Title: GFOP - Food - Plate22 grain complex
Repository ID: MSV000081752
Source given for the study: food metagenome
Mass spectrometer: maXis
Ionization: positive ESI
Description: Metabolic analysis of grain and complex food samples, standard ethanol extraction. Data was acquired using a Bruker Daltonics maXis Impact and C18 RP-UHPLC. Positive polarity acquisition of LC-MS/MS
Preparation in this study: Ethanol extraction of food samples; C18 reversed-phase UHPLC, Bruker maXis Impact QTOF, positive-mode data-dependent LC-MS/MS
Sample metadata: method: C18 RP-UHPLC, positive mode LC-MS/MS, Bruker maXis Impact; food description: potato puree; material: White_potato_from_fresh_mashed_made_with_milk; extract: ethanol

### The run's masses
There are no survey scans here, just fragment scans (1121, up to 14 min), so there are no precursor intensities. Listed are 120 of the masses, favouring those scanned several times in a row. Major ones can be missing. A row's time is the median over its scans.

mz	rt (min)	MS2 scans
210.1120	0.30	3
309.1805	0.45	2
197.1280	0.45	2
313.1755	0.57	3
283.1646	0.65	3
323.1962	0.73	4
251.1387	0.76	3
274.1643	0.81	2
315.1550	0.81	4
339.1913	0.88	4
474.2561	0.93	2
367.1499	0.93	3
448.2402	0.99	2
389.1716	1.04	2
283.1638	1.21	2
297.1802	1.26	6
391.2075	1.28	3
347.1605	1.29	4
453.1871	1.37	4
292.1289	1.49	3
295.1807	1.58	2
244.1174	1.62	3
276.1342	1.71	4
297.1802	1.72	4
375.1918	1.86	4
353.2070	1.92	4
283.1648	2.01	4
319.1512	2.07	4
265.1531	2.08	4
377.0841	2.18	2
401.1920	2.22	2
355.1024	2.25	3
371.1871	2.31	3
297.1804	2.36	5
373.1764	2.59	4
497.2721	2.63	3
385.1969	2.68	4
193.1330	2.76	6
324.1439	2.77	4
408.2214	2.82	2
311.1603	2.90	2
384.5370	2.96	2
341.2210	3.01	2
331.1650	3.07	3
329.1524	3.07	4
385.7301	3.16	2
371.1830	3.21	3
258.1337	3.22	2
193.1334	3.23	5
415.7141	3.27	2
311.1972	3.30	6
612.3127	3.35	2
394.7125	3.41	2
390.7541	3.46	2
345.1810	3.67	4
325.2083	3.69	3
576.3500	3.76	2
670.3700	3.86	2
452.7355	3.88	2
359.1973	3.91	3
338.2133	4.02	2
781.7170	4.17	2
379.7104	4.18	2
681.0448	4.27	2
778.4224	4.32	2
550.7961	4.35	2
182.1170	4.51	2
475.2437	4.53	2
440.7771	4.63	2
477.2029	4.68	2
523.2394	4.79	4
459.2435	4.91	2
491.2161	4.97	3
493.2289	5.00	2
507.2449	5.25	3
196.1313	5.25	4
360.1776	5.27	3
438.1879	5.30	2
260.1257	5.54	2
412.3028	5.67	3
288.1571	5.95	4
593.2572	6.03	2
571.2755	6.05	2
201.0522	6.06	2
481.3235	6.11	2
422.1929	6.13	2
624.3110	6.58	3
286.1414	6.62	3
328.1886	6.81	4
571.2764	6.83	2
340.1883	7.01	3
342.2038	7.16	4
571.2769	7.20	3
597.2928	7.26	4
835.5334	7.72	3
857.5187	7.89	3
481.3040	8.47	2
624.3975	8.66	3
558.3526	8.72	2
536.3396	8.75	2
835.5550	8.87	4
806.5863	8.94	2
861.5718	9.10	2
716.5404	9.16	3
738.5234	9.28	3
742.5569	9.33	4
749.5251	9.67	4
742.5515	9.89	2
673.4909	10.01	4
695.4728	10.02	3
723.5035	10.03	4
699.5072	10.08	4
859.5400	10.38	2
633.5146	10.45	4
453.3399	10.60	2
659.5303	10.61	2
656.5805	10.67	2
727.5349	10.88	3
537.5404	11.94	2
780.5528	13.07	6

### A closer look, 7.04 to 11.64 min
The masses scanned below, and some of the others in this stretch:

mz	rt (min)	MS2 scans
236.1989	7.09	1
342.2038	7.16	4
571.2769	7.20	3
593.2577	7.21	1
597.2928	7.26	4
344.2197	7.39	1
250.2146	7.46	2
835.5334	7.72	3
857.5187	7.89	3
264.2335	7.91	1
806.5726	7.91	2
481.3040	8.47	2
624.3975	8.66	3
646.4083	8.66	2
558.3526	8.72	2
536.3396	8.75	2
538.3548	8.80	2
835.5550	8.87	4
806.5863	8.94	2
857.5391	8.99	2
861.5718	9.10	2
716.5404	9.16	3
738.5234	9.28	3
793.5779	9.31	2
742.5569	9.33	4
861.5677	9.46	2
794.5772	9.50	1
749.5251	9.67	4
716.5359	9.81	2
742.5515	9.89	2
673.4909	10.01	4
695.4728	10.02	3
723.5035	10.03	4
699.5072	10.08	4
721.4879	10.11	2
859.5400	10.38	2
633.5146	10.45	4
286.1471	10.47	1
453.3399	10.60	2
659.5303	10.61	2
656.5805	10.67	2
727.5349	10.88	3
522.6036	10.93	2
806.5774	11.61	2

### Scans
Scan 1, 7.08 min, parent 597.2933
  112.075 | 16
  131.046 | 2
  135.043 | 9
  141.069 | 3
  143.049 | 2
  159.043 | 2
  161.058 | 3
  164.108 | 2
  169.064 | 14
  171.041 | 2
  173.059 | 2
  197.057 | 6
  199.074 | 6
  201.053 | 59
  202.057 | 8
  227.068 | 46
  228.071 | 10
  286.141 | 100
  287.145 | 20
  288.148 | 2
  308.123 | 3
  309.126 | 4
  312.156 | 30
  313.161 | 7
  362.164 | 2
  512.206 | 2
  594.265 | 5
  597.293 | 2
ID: Ion C36H41N2O6+, likely [M+H]+ of C36H40N2O6; structure open. Confidence 0.88. Likely class: Benzodioxoles. This scan alone may not settle the call.
Candidates for C36H40N2O6 [M+H]+, with the chance of each:
  O=C(C=CC1C(C=Cc2ccc3c(c2)OCO3)C(C=Cc2ccc3c(c2)OCO3)C1C(=O)N1CCCCC1)N1CCCCC1 (8%)
  O=C(C=CC1C(C=Cc2ccc3c(c2)OCO3)C(C=CC(=O)N2CCCCC2)C1c1ccc2c(c1)OCO2)N1CCCCC1 (in silico) (7%)
  Pipercyclobutanamide B, O=C(C=CC1C(C=CC=Cc2ccc3c(c2)OCO3)C(C(=O)N2CCCCC2)C1c1ccc2c(c1)OCO2)N1CCCCC1 (5%)
  none of these (80%)
Assigned peaks:
  112.075 C6H10NO+
  135.043 C8H7O2+
  169.064 C12H9O+
  199.074 C13H11O2+
  201.053 C12H9O3+
  227.068 C14H11O3+
  286.141 C17H20NO3+
  312.156 C19H22NO3+
  597.293 precursor

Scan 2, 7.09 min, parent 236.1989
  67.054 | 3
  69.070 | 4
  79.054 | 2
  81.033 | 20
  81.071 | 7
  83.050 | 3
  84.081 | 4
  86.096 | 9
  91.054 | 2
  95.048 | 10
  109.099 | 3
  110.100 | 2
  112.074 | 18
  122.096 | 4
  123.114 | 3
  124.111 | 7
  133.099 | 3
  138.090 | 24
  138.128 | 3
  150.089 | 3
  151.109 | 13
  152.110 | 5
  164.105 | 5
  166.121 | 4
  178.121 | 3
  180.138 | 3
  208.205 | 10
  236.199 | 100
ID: Likely the lipid FA 10:2 amide of piperidine (C15H25NO, [M+H]+). Confidence 0.76.
Assigned peaks:
  67.054 C5H7+
  69.070 C5H9+
  79.054 C6H7+
  81.033 C5H5O+
  81.071 C6H9+
  83.050 C5H7O+
  84.081 C5H10N+
  86.096 C5H12N+
  91.054 C7H7+
  95.048 C6H7O+
  109.099 C8H13+
  112.074 C6H10NO+
  122.096 C8H12N+
  124.111 C8H14N+
  138.090 C8H12NO+ loss of C7H14
  138.128 C9H16N+ loss of C6H10O
  150.089 C9H12NO+ loss of C6H14
  151.109 C10H15O+ loss of C5H11N
  164.105 C10H14NO+ loss of C5H12
  166.121 C10H16NO+ loss of C5H10
  178.121 C11H16NO+ loss of C4H10
  180.138 C11H18NO+ loss of C4H8
  208.205 C14H26N+ loss of CO
  236.199 precursor

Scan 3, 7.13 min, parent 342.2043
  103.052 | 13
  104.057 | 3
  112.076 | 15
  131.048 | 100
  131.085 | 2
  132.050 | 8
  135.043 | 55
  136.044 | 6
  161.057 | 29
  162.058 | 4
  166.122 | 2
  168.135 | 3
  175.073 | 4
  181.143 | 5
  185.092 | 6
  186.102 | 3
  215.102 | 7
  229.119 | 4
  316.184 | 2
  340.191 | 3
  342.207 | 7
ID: Composition C21H28NO3+; not identified further. Confidence 0.98. Likely class: Benzodioxoles. This scan alone may not settle the call.
Assigned peaks:
  112.076 C6H10NO+
  131.048 C9H7O+
  135.043 C8H7O2+
  175.073 C11H11O2+
  342.207 precursor

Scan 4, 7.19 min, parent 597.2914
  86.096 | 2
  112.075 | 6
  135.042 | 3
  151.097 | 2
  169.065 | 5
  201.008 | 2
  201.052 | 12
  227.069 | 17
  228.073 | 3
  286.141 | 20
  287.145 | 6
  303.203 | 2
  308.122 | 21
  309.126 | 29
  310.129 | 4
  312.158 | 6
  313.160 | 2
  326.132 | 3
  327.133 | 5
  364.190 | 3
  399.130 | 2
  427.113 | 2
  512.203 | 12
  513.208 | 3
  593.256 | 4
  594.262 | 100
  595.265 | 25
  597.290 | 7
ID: Ion C36H41N2O6+, likely [M+H]+ of C36H40N2O6; structure open. Much of the strong signal is not assigned to this ion.

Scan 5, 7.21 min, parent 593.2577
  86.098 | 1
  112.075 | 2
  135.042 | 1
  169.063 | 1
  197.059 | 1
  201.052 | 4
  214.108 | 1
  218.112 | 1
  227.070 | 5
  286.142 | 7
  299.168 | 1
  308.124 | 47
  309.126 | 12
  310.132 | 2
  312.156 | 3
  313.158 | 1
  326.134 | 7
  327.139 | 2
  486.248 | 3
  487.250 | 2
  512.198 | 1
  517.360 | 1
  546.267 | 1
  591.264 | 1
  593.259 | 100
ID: Ion formula probably C34H38N2NaO6+. Confidence 0.88.

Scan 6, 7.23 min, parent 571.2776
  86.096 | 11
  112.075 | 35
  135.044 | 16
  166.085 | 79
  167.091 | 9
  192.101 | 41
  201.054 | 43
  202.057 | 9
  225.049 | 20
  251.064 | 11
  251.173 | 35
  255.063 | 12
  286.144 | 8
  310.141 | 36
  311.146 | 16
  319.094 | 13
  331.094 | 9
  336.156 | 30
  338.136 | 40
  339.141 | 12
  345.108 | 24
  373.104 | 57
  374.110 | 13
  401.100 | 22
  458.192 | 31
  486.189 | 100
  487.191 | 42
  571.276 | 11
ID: [M+H]+ of C34H38N2O6; a weak lead is O=C(C1C=CC(c2ccc3c(c2)OCO3)C(C=Cc2ccc3c(c2)OCO3)C1C(=O)N1CCCCC1)N1CCCCC1 or something close to it. Confidence 0.51.
Candidates for C34H38N2O6 [M+H]+, with the chance of each:
  O=C(C1C=CC(c2ccc3c(c2)OCO3)C(C=Cc2ccc3c(c2)OCO3)C1C(=O)N1CCCCC1)N1CCCCC1 (29%)
  O=C(C1C=CC(c2ccc3c(c2)OCO3)C(C(=O)N2CCCCC2)C1C=Cc1ccc2c(c1)OCO2)N1CCCCC1 (13%)
  Pipercyclobutanamide A(rel), O=C(C=CC1C(C=Cc2ccc3c(c2)OCO3)C(C(=O)N2CCCCC2)C1c1ccc2c(c1)OCO2)N1CCCCC1 (5%)
  O=C(C=CC1C(c2ccc3c(c2)OCO3)C=CC(C(=O)N2CCCCC2)C1c1ccc2c(c1)OCO2)N1CCCCC1 (5%)
  O=C(C1C(C=Cc2ccc3c(c2)OCO3)C(C=Cc2ccc3c(c2)OCO3)C1C(=O)N1CCCCC1)N1CCCCC1 (3%)
  none of these (45%)
Assigned peaks:
  86.096 C5H12N+
  112.075 C6H10NO+
  135.044 C8H7O2+
  166.085 C9H12NO2+
  167.091 C6H15O5+
  192.101 C11H14NO2+
  201.054 C12H9O3+
  225.049 C9H9N2O5+
  251.064 C11H11N2O5+
  251.173 C14H23N2O2+
  255.063 C15H11O4+
  286.144 C17H20NO3+
  310.141 C19H20NO3+
  336.156 C21H22NO3+
  338.136 C20H20NO4+
  373.104 C23H17O5+
  401.100 C24H17O6+
  458.192 C28H28NO5+
  486.189 C29H28NO6+ loss of C5H11N
  571.276 precursor

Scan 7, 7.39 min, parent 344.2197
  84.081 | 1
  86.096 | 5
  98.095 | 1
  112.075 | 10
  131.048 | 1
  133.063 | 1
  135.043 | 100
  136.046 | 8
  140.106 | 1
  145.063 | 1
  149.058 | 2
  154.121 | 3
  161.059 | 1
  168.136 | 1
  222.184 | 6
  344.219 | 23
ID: [M+H]+ of C21H29NO3, probably Piperolein B, O=C(CCCCCCC=Cc1ccc2c(c1)OCO2)N1CCCCC1. Confidence 0.82.
Candidates for C21H29NO3 [M+H]+, with the chance of each:
  Piperolein B, O=C(CCCCCCC=Cc1ccc2c(c1)OCO2)N1CCCCC1 (82%)
  none of these (18%)
Assigned peaks:
  86.096 C5H12N+ (piece *N1CCCCC1)
  112.075 C6H10NO+ (piece *C(=O)N1CCCCC1)
  135.043 C8H7O2+
  222.184 C14H24NO+ (piece *C=CCCCCCCC(=O)N1CCCCC1)
  344.219 precursor

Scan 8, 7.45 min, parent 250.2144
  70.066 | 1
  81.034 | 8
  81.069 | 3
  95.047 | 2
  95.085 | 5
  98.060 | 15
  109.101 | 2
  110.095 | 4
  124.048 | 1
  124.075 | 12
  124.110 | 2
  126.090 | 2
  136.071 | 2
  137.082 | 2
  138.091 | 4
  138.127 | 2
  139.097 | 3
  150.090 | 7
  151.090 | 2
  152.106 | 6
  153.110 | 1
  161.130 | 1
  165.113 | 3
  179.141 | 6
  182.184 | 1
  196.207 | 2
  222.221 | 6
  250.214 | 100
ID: A weak lead: FA 12:2 amide of pyrrolidine, C16H27NO, [M+H]+. Confidence 0.67.
Assigned peaks:
  70.066 C4H8N+
  81.034 C5H5O+
  81.069 C6H9+
  95.085 C7H11+
  98.060 C5H8NO+
  109.101 C8H13+
  110.095 C7H12N+
  124.075 C7H10NO+
  124.110 C8H14N+
  126.090 C7H12NO+
  138.091 C8H12NO+
  138.127 C9H16N+
  150.090 C9H12NO+
  152.106 C9H14NO+ loss of C7H14
  179.141 C12H19O+ loss of C4H9N
  196.207 C13H26N+ loss of C3H2O
  222.221 C15H28N+ loss of CO
  250.214 precursor

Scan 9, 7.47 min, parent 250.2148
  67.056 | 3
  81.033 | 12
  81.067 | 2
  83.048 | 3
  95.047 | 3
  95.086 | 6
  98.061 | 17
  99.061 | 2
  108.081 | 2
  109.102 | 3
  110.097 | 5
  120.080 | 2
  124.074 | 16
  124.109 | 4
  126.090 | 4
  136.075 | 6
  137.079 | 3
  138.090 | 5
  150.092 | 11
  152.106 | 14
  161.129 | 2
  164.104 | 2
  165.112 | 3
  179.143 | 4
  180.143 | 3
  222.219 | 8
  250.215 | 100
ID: A weak lead: FA 12:2 amide of pyrrolidine, C16H27NO, [M+H]+. Confidence 0.68.
Assigned peaks:
  81.033 C5H5O+
  83.048 C5H7O+
  95.086 C7H11+
  98.061 C5H8NO+
  108.081 C7H10N+
  109.102 C8H13+
  110.097 C7H12N+
  120.080 C8H10N+
  124.074 C7H10NO+
  126.090 C7H12NO+
  136.075 C8H10NO+
  138.090 C8H12NO+
  150.092 C9H12NO+
  152.106 C9H14NO+ loss of C7H14
  179.143 C12H19O+ loss of C4H9N
  222.219 C15H28N+ loss of CO
  250.215 precursor

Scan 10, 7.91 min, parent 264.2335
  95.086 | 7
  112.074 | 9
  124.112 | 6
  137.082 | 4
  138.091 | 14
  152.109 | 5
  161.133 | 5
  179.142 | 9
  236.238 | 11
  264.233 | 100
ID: Ion formula probably C17H30NO+. This scan alone may not settle the call. Confidence 0.78.
Assigned peaks:
  95.086 C7H11+
  112.074 C6H10NO+
  124.112 C8H14N+
  138.091 C8H12NO+
  161.133 C12H17+
  179.142 C12H19O+ loss of C5H11N
  236.238 C16H30N+ loss of CO
  264.233 precursor

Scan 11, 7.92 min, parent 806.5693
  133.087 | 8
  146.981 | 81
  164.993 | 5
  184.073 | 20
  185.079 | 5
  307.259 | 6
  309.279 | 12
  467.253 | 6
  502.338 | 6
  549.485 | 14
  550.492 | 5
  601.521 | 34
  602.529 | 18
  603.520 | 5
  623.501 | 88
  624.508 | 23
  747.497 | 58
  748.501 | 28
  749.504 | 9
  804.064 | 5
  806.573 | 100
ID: Ion formula probably C44H82NNaO8P+. Confidence 0.74. Likely class: Glycerophospholipids.
Assigned peaks:
  146.981 C2H5NaO4P+
  747.497 C41H73NaO8P+ loss of C3H9N
  806.573 precursor

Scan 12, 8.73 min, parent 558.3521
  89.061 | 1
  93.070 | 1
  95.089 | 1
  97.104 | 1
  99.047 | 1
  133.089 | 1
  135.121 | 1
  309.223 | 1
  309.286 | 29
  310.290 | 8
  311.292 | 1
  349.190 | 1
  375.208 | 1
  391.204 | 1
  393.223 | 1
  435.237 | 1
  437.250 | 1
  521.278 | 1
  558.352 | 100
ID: Ion formula probably C27H54NNaO7P+. The call may need more than this one scan.

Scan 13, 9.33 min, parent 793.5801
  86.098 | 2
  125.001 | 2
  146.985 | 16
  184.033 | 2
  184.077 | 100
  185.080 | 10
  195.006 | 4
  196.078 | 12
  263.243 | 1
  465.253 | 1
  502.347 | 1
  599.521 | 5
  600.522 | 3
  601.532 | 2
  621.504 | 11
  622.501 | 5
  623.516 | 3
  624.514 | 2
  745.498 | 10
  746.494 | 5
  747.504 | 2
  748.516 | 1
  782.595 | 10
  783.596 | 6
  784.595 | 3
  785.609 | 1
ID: Ion formula probably C45H82N2O7P+. This ion alone may not settle the call. Confidence 0.50.
Assigned peaks:
  146.985 C4H4O4P+

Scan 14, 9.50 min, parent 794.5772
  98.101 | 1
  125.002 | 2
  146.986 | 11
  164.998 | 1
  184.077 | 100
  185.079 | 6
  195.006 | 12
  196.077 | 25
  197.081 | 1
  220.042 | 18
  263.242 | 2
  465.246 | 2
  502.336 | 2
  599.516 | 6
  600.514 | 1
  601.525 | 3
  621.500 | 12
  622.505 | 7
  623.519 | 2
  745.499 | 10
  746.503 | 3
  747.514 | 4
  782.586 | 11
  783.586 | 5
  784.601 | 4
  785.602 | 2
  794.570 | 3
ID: Ion formula probably C45H81NO8P+.

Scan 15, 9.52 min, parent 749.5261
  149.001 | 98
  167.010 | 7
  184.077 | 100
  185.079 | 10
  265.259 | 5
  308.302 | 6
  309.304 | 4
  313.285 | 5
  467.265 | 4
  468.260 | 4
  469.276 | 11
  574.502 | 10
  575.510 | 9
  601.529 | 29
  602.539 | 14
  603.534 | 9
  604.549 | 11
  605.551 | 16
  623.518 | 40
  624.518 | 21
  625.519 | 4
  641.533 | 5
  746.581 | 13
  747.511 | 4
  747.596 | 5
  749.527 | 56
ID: Ion formula probably C40H78O10P+. This scan alone may not settle the call. Confidence 0.60.
Assigned peaks:
  149.001 C4H6O4P+
  167.010 C4H8O5P+
  313.285 C23H37+
  575.510 C34H72O4P+
  601.529 C36H74O4P+
  605.551 C39H73O4+
  625.519 C34H74O7P+
  641.533 C38H73O7+
  749.527 precursor

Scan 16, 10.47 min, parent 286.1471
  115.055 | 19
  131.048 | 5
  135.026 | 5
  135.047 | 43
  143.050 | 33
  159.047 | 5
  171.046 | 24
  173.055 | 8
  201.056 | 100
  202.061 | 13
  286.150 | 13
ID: Composition C17H20NO3+; not identified further.

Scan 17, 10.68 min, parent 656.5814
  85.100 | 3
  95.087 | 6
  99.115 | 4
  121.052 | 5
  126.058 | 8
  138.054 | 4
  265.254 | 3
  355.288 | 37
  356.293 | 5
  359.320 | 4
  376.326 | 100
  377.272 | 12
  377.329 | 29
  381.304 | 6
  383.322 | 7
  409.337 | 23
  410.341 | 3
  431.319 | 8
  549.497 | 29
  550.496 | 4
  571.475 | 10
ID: Ion formula probably C39H78NO6+.

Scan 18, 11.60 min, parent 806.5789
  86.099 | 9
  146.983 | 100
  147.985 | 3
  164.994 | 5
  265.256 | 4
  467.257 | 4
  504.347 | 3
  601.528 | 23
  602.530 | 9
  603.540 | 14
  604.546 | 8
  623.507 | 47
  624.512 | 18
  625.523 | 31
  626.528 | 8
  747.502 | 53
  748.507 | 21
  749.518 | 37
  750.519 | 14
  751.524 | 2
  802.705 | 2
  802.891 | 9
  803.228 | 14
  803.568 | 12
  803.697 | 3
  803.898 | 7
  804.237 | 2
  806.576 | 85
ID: A weak lead: PC 38:6, C46H80NO8P, [M+H]+. Confidence 0.62.
Assigned peaks:
  146.983 C4H4O4P+
  164.994 C4H6O5P+

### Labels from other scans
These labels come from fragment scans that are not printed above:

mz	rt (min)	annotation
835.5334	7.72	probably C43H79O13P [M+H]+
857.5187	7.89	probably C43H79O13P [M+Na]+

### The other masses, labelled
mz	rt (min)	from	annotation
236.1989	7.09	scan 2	likely FA 10:2 amide of piperidine, C15H25NO [M+H]+
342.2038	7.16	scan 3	probably C21H28NO3+
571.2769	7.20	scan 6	tentatively O=C(C1C=CC(c2ccc3c(c2)OCO3)C(C=Cc2ccc3c(c2)OCO3)C1C(=O)N1CCCCC1)N1CCCCC1 or an isomer, C34H38N2O6 [M+H]+
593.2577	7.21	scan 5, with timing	probably [M+Na]+ of the molecule that gives 571.2769 (C34H38N2O6)
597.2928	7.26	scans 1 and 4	probably C36H40N2O6 [M+H]+
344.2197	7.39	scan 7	likely Piperolein B, C21H29NO3 [M+H]+
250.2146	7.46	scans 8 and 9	tentatively FA 12:2 amide of pyrrolidine, C16H27NO [M+H]+
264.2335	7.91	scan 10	tentatively C17H30NO+
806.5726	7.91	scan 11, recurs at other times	tentatively C44H82NNaO8P+ (perhaps background, or a peak's tail)
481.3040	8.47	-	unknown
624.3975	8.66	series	probably a PEG-type polymer or detergent, in a series with steps of C2H4O
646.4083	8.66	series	probably a PEG-type polymer or detergent, in a series with steps of C2H4O
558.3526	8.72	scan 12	tentatively C27H54NNaO7P+, in a PEG-type series, so probably a contaminant
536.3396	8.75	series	probably a PEG-type polymer or detergent, in a series with steps of C2H4O
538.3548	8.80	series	probably a PEG-type polymer or detergent, in a series with steps of C2H4O
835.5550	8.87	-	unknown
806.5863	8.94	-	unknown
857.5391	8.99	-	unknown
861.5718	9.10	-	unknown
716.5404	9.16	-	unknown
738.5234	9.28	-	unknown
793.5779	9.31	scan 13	tentatively C45H82N2O7P+
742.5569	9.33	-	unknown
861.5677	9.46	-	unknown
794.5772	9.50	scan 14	tentatively C45H81NO8P+
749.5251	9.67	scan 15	tentatively C40H78O10P+
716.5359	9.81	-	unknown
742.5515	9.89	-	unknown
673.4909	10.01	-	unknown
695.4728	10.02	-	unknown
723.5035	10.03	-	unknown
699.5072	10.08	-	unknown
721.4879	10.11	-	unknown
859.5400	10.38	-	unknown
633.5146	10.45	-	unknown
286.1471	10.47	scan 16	probably C17H20NO3+
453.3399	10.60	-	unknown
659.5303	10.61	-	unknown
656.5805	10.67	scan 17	tentatively C39H78NO6+
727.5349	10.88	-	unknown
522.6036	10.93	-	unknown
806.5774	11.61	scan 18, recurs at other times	tentatively PC 38:6, C46H80NO8P [M+H]+ (perhaps background, or a peak's tail)

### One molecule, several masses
- At 7.20 min, 2 masses probably come from one molecule, tentatively O=C(C1C=CC(c2ccc3c(c2)OCO3)C(C=Cc2ccc3c(c2)OCO3)C1C(=O)N1CCCCC1)N1CCCCC1 or an isomer (C34H38N2O6): 571.2769 [M+H]+ and 593.2577 [M+Na]+.